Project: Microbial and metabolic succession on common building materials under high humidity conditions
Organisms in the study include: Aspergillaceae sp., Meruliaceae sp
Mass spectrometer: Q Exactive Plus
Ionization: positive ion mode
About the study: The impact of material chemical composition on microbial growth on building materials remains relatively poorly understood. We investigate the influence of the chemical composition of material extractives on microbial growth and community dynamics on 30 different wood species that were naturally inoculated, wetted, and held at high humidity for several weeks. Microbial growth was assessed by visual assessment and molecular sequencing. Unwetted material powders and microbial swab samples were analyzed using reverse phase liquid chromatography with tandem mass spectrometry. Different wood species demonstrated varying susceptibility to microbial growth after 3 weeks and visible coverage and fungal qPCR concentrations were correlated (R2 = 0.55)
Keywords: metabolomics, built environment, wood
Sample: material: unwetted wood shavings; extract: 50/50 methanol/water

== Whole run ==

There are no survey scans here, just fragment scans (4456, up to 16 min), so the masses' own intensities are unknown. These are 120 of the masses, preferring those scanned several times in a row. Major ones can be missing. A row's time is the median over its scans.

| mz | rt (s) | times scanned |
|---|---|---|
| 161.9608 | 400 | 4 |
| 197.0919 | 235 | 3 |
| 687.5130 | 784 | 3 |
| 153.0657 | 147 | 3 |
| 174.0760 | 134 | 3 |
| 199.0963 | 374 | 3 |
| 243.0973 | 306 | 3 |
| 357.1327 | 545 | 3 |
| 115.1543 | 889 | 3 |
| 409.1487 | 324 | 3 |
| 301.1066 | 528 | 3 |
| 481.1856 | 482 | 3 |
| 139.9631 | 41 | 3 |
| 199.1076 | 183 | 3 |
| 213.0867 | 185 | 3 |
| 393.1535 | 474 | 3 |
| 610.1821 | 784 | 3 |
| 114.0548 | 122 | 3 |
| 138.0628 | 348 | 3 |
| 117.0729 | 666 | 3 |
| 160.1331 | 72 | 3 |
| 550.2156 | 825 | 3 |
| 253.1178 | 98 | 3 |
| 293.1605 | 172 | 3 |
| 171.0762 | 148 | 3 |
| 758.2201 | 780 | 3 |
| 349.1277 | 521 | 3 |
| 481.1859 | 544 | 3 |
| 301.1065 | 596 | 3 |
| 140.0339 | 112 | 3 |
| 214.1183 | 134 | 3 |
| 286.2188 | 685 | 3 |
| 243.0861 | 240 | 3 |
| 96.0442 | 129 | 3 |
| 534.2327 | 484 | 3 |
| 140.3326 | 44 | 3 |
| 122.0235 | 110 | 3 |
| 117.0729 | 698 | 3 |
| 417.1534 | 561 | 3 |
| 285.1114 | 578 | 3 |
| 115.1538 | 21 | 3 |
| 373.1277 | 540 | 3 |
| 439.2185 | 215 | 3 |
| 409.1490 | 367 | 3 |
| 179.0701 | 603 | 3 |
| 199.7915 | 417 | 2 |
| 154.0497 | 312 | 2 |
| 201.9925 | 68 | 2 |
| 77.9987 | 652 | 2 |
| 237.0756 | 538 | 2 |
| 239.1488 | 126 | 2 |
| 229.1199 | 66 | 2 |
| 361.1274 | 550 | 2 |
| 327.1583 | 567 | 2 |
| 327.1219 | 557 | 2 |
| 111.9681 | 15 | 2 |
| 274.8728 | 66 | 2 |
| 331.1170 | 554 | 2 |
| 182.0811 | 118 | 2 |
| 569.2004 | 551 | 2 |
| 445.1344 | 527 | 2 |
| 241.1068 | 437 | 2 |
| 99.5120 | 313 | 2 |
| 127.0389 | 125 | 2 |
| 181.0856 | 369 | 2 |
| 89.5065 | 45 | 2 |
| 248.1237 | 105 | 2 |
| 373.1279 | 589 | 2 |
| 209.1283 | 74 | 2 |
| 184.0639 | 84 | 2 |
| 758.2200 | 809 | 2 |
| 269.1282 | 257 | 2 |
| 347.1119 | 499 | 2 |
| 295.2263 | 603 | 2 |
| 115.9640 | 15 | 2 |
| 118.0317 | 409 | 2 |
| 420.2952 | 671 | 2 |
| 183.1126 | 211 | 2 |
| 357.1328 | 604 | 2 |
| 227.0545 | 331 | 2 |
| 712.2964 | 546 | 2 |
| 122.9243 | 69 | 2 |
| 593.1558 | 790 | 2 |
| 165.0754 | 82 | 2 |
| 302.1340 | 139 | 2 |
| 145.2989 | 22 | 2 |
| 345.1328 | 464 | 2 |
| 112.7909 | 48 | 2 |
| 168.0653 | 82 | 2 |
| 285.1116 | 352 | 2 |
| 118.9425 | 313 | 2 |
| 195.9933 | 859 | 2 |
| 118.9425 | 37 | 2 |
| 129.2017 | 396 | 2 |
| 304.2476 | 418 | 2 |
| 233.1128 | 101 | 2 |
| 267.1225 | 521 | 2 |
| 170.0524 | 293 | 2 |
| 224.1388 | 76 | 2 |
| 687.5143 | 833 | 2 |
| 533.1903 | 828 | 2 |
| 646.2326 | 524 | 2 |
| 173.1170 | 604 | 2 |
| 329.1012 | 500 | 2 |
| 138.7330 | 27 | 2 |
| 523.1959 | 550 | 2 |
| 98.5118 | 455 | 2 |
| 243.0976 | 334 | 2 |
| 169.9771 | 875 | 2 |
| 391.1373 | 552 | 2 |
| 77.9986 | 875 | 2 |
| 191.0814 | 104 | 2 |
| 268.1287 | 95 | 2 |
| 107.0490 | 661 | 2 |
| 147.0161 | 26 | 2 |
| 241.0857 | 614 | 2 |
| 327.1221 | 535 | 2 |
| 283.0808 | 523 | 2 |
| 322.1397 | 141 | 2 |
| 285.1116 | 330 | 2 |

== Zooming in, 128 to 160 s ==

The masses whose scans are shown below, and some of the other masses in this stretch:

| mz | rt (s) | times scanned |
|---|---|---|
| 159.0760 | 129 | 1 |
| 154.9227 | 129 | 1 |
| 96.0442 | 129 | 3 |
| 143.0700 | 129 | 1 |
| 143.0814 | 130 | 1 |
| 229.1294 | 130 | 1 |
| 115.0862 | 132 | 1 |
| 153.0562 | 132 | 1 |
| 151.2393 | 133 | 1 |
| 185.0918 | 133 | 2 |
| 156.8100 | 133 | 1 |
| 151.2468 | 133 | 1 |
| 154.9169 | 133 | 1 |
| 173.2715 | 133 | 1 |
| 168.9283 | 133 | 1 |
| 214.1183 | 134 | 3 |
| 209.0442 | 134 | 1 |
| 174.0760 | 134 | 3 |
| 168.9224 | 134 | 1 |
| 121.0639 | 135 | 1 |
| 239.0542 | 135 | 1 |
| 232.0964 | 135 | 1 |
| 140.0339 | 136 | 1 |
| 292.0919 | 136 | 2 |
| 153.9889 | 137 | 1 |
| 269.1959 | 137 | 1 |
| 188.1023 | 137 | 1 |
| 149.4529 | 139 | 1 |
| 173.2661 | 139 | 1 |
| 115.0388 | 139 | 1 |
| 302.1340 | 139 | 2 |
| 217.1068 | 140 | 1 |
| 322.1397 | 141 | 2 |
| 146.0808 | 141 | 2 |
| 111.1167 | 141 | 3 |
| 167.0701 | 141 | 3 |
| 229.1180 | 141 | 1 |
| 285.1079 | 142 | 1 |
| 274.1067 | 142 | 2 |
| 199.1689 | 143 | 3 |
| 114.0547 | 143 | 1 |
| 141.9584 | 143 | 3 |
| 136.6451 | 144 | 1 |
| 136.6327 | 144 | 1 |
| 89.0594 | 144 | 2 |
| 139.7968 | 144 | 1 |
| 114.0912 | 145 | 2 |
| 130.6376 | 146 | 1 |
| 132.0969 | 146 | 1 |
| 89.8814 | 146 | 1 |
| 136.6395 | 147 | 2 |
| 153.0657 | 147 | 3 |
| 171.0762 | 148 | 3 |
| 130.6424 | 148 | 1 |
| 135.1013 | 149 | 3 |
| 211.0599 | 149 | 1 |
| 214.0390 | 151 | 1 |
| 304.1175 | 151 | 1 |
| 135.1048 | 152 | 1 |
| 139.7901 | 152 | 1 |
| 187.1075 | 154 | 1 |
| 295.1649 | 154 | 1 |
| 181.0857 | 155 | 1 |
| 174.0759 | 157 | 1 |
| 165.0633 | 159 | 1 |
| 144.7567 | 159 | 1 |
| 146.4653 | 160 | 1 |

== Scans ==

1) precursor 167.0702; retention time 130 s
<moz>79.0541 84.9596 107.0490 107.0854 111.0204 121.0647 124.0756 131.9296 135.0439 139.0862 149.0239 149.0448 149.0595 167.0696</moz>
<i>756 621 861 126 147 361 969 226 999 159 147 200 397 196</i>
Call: C9H11O3+; most likely C9H10O3 as [M+H]+. No structure assigned. (p = 0.78).
Peak assignments:
  167.0696 C9H11O3+ precursor
  149.0595 C9H9O2+ (H2O lost)
  135.0439 C8H7O2+ (CH4O lost)
  121.0647 C8H9O+ (CH2O2 lost)
  107.0490 C7H7O+ (C2H4O2 lost)
  79.0541 C6H7+ (C3H4O3 lost)

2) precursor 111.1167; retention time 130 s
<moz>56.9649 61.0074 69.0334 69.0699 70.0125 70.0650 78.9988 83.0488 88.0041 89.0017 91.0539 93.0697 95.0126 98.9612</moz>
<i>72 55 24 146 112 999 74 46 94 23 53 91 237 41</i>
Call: Losses from the precursor: C3H6 to 69.0699. By mass alone: 69.0699 C5H9+.

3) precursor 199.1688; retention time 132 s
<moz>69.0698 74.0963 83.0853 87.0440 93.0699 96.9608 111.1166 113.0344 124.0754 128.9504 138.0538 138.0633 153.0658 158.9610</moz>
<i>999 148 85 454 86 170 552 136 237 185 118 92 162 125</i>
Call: C12H23O2+; most likely C12H22O2 as [M+H]+. No structure assigned. (p = 0.87).
Peak assignments:
  111.1166 C8H15+ (C4H8O2 lost)
  93.0699 C7H9+
  87.0440 C4H7O2+
  83.0853 C6H11+
  69.0698 C5H9+

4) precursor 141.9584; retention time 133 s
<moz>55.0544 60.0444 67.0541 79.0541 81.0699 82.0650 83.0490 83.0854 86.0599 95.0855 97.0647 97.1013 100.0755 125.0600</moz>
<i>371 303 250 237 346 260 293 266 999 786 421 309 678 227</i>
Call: Reads as iron adduct ion (FeC3H4NO2+). This scan alone may not settle the call. (p = 0.95)

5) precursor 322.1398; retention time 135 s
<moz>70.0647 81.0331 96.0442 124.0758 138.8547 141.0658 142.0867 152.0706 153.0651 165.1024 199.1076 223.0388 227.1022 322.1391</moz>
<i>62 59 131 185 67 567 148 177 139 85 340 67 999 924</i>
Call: Formula candidates: C15H20N3O5+, score 0.69. If right, neutral C15H19N3O5, [M+H]+. If C15H20N3O5+: assigned ions: 227.1022 C10H15N2O4+, 199.1076 C9H15N2O3+, 165.1024 C9H13N2O+, 153.0651 C7H9N2O2+, 152.0706 C8H10NO2+, 142.0867 C7H12NO2+, 141.0658 C6H9N2O2+, 124.0758 C7H10NO+, 96.0442 C5H6NO+, 81.0331 C5H5O+, 70.0647 C4H8N+.

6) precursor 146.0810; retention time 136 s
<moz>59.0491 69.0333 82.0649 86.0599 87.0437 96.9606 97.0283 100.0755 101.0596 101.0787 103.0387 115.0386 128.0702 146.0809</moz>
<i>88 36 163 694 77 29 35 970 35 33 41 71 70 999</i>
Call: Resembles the [M+H]+ spectrum of 3-hydroxybutyroyl 5-aminovaleric acid (CC(O)CC(=O)NCCCCC(=O)O, m/z 204.1230); the precursor differs by -C3H6O. Ion C6H12NO3+, neutral C6H11NO3. The link is tentative.
Peak assignments:
  146.0809 C6H12NO3+ precursor
  128.0702 C6H10NO2+ (H2O lost)
  101.0596 C5H9O2+ (CH3NO lost)
  100.0755 C5H10NO+ (CH2O2 lost)
  87.0437 C4H7O2+ (C2H5NO lost)
  86.0599 C4H8NO+ (C2H4O2 lost)
  82.0649 C5H8N+ (CH2O2 + H2O lost)
  69.0333 C4H5O+ (C2H7NO2 lost)

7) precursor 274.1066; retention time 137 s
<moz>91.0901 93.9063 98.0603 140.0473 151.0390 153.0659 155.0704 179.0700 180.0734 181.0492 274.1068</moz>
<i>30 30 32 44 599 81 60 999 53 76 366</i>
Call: Ion C15H16NO4+; neutral C15H15NO4, RDBE 9; structure open.
Peak assignments:
  274.1068 C15H16NO4+ precursor
  181.0492 C9H9O4+ (C6H7N lost)
  179.0700 C10H11O3+ (C5H5NO lost)
  155.0704 C8H11O3+
  151.0390 C8H7O3+

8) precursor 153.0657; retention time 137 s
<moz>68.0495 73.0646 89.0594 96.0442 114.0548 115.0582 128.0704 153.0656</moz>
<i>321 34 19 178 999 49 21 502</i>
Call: Best ion formula, uncertain: C7H9N2O2+. (p = 0.86).
Peak assignments:
  153.0656 C7H9N2O2+ precursor
  114.0548 C5H8NO2+ (C2HN lost)
  96.0442 C5H6NO+ (C2H3NO lost)
  68.0495 C4H6N+ (C3H3NO2 lost)

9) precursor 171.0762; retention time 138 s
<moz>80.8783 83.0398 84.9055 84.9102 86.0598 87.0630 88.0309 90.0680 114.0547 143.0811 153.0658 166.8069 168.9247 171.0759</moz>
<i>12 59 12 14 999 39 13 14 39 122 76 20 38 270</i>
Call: Ion formula C7H11N2O3+; adduct and structure open. (p = 1.00).
Peak assignments:
  171.0759 C7H11N2O3+ precursor
  153.0658 C7H9N2O2+ (H2O lost)
  143.0811 C6H11N2O2+ (CO lost)
  86.0598 C4H8NO+ (C3H3NO2 lost)

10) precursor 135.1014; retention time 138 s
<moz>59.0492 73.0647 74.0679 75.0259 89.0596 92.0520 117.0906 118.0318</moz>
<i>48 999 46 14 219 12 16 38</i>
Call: Likely 2-(2-Ethoxyethoxy)ethanol, CCOCCOCCO (C6H14O3, [M+H]+). (p = 0.80). Likely class: Organooxygen compounds.
Peak assignments:
  89.0596 C4H9O2+ (C2H6O lost)
  73.0647 C4H9O+ (piece *CCOCC)
  59.0492 C3H7O+ (C3H8O2 lost)
Possible structures for C6H14O3 [M+H]+ (probability):
  2-(2-Ethoxyethoxy)ethanol, CCOCCOCCO: 0.80
  something else: 0.20

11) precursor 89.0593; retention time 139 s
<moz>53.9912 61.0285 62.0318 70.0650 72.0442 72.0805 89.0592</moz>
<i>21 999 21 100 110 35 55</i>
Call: Losses from the precursor: C2H4 to 61.0285. By mass alone: 61.0285 C2H5O2+.

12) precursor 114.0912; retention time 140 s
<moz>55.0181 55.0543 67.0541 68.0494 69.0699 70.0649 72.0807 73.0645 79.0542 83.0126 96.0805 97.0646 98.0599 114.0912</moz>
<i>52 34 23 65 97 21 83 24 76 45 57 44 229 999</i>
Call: Ion formula C6H12NO+; adduct and structure open. (p = 1.00).
Peak assignments:
  114.0912 C6H12NO+ precursor
  98.0599 C5H8NO+ (CH4 lost)
  97.0646 C6H9O+ (NH3 lost)
  96.0805 C6H10N+ (H2O lost)
  79.0542 C6H7+ (H2O + NH3 lost)
  73.0645 C4H9O+ (C2H3N lost)
  72.0807 C4H10N+ (C2H2O lost)
  70.0649 C4H8N+ (C2H4O lost)
  69.0699 C5H9+ (CH3NO lost)
  68.0494 C4H6N+ (C2H6O lost)
  67.0541 C5H7+ (CH5NO lost)
  55.0543 C4H7+ (C2H5NO lost)
  55.0181 C3H3O+ (C3H9N lost)

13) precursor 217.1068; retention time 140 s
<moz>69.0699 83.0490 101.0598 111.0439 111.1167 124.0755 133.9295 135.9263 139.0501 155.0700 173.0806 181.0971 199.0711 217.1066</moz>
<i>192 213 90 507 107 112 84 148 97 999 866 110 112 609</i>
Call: Tentatively Lactone G (AA-DEG), O=C1CCCCC(=O)OCCOCCO1 or a related isomer (C10H16O5, [M+H]+). (p = 0.64).
Peak assignments:
  217.1066 C10H17O5+ precursor
  173.0806 C8H13O4+ (C2H4O lost)
  155.0700 C8H11O3+ (C2H6O2 lost)
  111.1167 C8H15+
  111.0439 C6H7O2+
  101.0598 C5H9O2+
  83.0490 C5H7O+
  69.0699 C5H9+
Possible structures (probability):
  Lactone G (AA-DEG), O=C1CCCCC(=O)OCCOCCO1 as [M+H]+: 0.32
  bis(2-hydroxyethyl) hexanedioate, O=C(CCCCC(=O)OCCO)OCCO as [M+H-H2O]+: 0.07
  6-[2-(2-hydroxyethoxy)ethoxy]-6-oxohexanoic acid, O=C(O)CCCCC(=O)OCCOCCO as [M+H-H2O]+: 0.06
  something else: 0.55

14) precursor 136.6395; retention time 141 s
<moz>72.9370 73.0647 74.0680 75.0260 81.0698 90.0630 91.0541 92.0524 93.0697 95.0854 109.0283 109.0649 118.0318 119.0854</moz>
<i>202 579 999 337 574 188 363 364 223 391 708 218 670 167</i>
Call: Not annotated.

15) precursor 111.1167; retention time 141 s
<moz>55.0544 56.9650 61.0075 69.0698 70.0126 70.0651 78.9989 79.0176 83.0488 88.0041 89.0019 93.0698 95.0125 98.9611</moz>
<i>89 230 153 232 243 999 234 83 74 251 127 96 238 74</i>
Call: Losses from the precursor: C3H6 to 69.0698. By mass alone: 69.0698 C5H9+, 55.0544 C4H7+.

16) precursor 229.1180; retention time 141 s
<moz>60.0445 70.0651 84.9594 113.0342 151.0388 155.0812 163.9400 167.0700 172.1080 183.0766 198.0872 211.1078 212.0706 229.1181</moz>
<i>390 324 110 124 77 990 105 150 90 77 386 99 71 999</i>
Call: Best ion formula, uncertain: C10H17N2O4+. (p = 0.80). Likely class: Carboxylic acids and derivatives.
Peak assignments:
  229.1181 C10H17N2O4+ precursor
  211.1078 C10H15N2O3+ (H2O lost)
  183.0766 C8H11N2O3+ (C2H6O lost)
  167.0700 C9H11O3+ (CH6N2O lost)
  155.0812 C7H11N2O2+ (C3H6O2 lost)
  151.0388 C8H7O3+
  113.0342 C4H5N2O2+
  70.0651 C4H8N+
  60.0445 C2H6NO+

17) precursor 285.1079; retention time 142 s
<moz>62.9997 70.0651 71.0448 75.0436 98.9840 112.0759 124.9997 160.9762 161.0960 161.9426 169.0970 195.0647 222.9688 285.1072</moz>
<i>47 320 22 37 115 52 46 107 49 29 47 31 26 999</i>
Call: Best ion formula, uncertain: C12H17N2O6+. This ion alone may not settle the call. (p = 0.86).
Peak assignments:
  285.1072 C12H17N2O6+ precursor
  195.0647 C10H11O4+ (C2H6N2O2 lost)
  169.0970 C8H13N2O2+
  161.0960 C11H13O+
  112.0759 C6H10NO+
  75.0436 C3H7O2+
  70.0651 C4H8N+

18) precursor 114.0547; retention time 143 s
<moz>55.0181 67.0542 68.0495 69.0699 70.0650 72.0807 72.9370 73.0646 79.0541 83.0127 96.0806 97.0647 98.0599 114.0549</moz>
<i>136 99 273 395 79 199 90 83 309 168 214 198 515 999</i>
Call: C5H8NO2+; most likely C5H7NO2 as [M+H]+. No structure assigned.

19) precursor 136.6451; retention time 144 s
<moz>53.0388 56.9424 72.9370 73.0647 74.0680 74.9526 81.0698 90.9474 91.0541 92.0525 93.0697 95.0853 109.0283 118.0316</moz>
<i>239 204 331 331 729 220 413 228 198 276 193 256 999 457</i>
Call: No confident match or formula.

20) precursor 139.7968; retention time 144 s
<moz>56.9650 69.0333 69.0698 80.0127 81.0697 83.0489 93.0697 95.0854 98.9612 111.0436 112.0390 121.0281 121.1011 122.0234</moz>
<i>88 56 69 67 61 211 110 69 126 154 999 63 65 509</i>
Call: Unassigned.

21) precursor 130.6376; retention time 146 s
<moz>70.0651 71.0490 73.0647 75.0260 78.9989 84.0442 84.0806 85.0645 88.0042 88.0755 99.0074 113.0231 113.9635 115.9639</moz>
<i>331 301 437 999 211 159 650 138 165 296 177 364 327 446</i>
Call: Unknown.

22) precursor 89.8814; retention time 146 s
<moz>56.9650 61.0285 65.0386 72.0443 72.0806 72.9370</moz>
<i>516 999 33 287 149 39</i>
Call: Unknown.

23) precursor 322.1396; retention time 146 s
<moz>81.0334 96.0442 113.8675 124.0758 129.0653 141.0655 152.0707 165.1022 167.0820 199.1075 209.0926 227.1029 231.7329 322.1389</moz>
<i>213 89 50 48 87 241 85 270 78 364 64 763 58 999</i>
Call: Formula candidates: C15H20N3O5+, score 0.76. If right, neutral C15H19N3O5, [M+H]+. If C15H20N3O5+: fragments: 227.1029 C10H15N2O4+, 209.0926 C10H13N2O3+, 199.1075 C9H15N2O3+, 167.0820 C8H11N2O2+, 165.1022 C9H13N2O+, 152.0707 C8H10NO2+, 141.0655 C6H9N2O2+, 129.0653 C5H9N2O2+, 124.0758 C7H10NO+, 96.0442 C5H6NO+, 81.0334 C5H5O+.

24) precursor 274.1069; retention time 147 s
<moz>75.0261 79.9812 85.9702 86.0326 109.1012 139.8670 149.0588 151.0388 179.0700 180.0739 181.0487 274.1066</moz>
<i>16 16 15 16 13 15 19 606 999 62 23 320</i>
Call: Best ion formula, uncertain: C15H16NO4+. This ion alone may not settle the call. (p = 0.51).
Peak assignments:
  274.1066 C15H16NO4+ precursor
  179.0700 C10H11O3+ (C5H5NO lost)
  151.0388 C8H7O3+

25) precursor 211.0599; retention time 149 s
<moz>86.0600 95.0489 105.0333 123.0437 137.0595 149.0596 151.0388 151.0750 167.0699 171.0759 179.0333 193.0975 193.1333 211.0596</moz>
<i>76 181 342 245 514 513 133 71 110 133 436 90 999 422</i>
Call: C10H11O5+; most likely C10H10O5 as [M+H]+. No structure assigned. (p = 0.84).
Peak assignments:
  211.0596 C10H11O5+ precursor
  179.0333 C9H7O4+ (CH4O lost)
  167.0699 C9H11O3+ (CO2 lost)
  151.0388 C8H7O3+ (C2H4O2 lost)
  149.0596 C9H9O2+ (CH2O3 lost)
  137.0595 C8H9O2+ (C2H2O3 lost)
  123.0437 C7H7O2+ (C3H4O3 lost)
  105.0333 C7H5O+
  95.0489 C6H7O+
Possible structures for C10H10O5 [M+H]+ (probability):
  Vanilpyruvic acid, COc1cc(CC(=O)C(=O)O)ccc1O: 0.15
  3-(4-hydroxy-3-methoxyphenyl)oxirane-2-carboxylic acid, COc1cc(C2OC2C(=O)O)ccc1O: 0.05
  something else: 0.80

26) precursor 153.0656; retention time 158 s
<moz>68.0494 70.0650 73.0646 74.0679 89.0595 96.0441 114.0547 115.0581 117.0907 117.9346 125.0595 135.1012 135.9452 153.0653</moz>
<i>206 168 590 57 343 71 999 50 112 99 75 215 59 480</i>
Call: Best ion formula, uncertain: C7H9N2O2+. (p = 0.86).
Peak assignments:
  153.0653 C7H9N2O2+ precursor
  114.0547 C5H8NO2+ (C2HN lost)
  96.0441 C5H6NO+ (C2H3NO lost)
  70.0650 C4H8N+ (C3HNO2 lost)
  68.0494 C4H6N+ (C3H3NO2 lost)

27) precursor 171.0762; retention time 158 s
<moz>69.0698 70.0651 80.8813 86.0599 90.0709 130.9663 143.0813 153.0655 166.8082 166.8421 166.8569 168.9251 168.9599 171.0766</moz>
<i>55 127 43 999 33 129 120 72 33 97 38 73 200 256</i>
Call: Best ion formula, uncertain: C7H11N2O3+. This ion alone may not settle the call. (p = 0.79).
Peak assignments:
  171.0766 C7H11N2O3+ precursor
  153.0655 C7H9N2O2+ (H2O lost)
  143.0813 C6H11N2O2+ (CO lost)
  86.0599 C4H8NO+ (C3H3NO2 lost)
  70.0651 C4H8N+
  69.0698 C5H9+

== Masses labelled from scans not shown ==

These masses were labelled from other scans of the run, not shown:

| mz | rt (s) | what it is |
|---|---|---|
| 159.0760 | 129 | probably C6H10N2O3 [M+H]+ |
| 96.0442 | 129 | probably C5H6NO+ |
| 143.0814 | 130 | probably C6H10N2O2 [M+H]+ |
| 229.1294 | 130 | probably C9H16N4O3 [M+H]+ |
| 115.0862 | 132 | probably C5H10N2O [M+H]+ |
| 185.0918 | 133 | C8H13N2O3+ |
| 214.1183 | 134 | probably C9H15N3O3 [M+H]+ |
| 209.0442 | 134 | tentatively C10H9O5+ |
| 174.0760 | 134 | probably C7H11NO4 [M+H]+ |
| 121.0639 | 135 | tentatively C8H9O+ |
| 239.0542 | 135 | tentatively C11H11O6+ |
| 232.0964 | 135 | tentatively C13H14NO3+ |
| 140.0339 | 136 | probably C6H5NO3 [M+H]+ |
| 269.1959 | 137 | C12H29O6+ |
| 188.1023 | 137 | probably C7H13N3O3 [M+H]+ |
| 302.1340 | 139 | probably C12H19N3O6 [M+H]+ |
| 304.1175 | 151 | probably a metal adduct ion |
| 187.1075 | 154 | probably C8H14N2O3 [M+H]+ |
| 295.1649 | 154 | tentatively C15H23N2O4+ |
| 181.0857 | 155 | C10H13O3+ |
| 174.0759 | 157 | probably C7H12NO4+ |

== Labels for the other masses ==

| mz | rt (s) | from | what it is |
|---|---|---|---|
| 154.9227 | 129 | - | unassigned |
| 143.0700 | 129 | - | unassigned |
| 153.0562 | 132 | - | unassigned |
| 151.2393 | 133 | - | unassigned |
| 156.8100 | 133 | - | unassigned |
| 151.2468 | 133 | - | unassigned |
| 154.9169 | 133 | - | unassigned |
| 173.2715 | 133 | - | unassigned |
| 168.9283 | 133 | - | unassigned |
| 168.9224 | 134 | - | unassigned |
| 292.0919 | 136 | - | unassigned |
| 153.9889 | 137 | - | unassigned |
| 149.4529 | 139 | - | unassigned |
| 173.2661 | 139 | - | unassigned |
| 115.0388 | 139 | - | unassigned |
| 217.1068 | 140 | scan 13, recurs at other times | tentatively Lactone G (AA-DEG) or an isomer, C10H16O5 [M+H]+, usually a lab contaminant (perhaps background, or a peak's tail) |
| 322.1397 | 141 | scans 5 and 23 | unassigned |
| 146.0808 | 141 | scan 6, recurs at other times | probably C6H11NO3 [M+H]+ (perhaps background, or a peak's tail) |
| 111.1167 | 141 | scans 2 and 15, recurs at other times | unassigned (perhaps background, or a peak's tail) |
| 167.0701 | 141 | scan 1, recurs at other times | probably C9H10O3 [M+H]+ (perhaps background, or a peak's tail) |
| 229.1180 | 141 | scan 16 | tentatively C10H17N2O4+ |
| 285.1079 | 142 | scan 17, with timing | probably [M+H-NH3]+ of the molecule that gives 302.1340 (C12H19N3O6) |
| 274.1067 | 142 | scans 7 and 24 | C15H16NO4+ |
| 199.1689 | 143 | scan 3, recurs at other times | probably C12H22O2 [M+H]+ (perhaps background, or a peak's tail) |
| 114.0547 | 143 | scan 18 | probably C5H7NO2 [M+H]+ |
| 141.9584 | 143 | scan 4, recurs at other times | probably an iron adduct ion (perhaps background, or a peak's tail) |
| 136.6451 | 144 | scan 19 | unassigned |
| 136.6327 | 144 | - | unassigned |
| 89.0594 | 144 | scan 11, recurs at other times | unassigned (perhaps background, or a peak's tail) |
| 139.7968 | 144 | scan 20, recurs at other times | unassigned (perhaps background, or a peak's tail) |
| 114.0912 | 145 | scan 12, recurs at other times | C6H12NO+ (perhaps background, or a peak's tail) |
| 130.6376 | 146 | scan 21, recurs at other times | unassigned (perhaps background, or a peak's tail) |
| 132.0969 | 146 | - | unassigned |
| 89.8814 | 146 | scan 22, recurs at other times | unassigned (perhaps background, or a peak's tail) |
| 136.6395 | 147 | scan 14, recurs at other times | unassigned (perhaps background, or a peak's tail) |
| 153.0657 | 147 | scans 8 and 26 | tentatively C7H9N2O2+ |
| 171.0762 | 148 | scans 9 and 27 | C7H11N2O3+ |
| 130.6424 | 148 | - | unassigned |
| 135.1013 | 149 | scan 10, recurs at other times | likely 2-(2-Ethoxyethoxy)ethanol, C6H14O3 [M+H]+, usually a lab contaminant (perhaps background, or a peak's tail) |
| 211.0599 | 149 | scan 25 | probably C10H10O5 [M+H]+ |
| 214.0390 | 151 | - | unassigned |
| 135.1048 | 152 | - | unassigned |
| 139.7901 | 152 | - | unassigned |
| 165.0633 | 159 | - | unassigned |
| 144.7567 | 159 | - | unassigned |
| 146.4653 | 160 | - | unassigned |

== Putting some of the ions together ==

- At 139 s, 2 masses probably come from one molecule, C12H19N3O6: 302.1340 [M+H]+ and 285.1079 [M+H-NH3]+.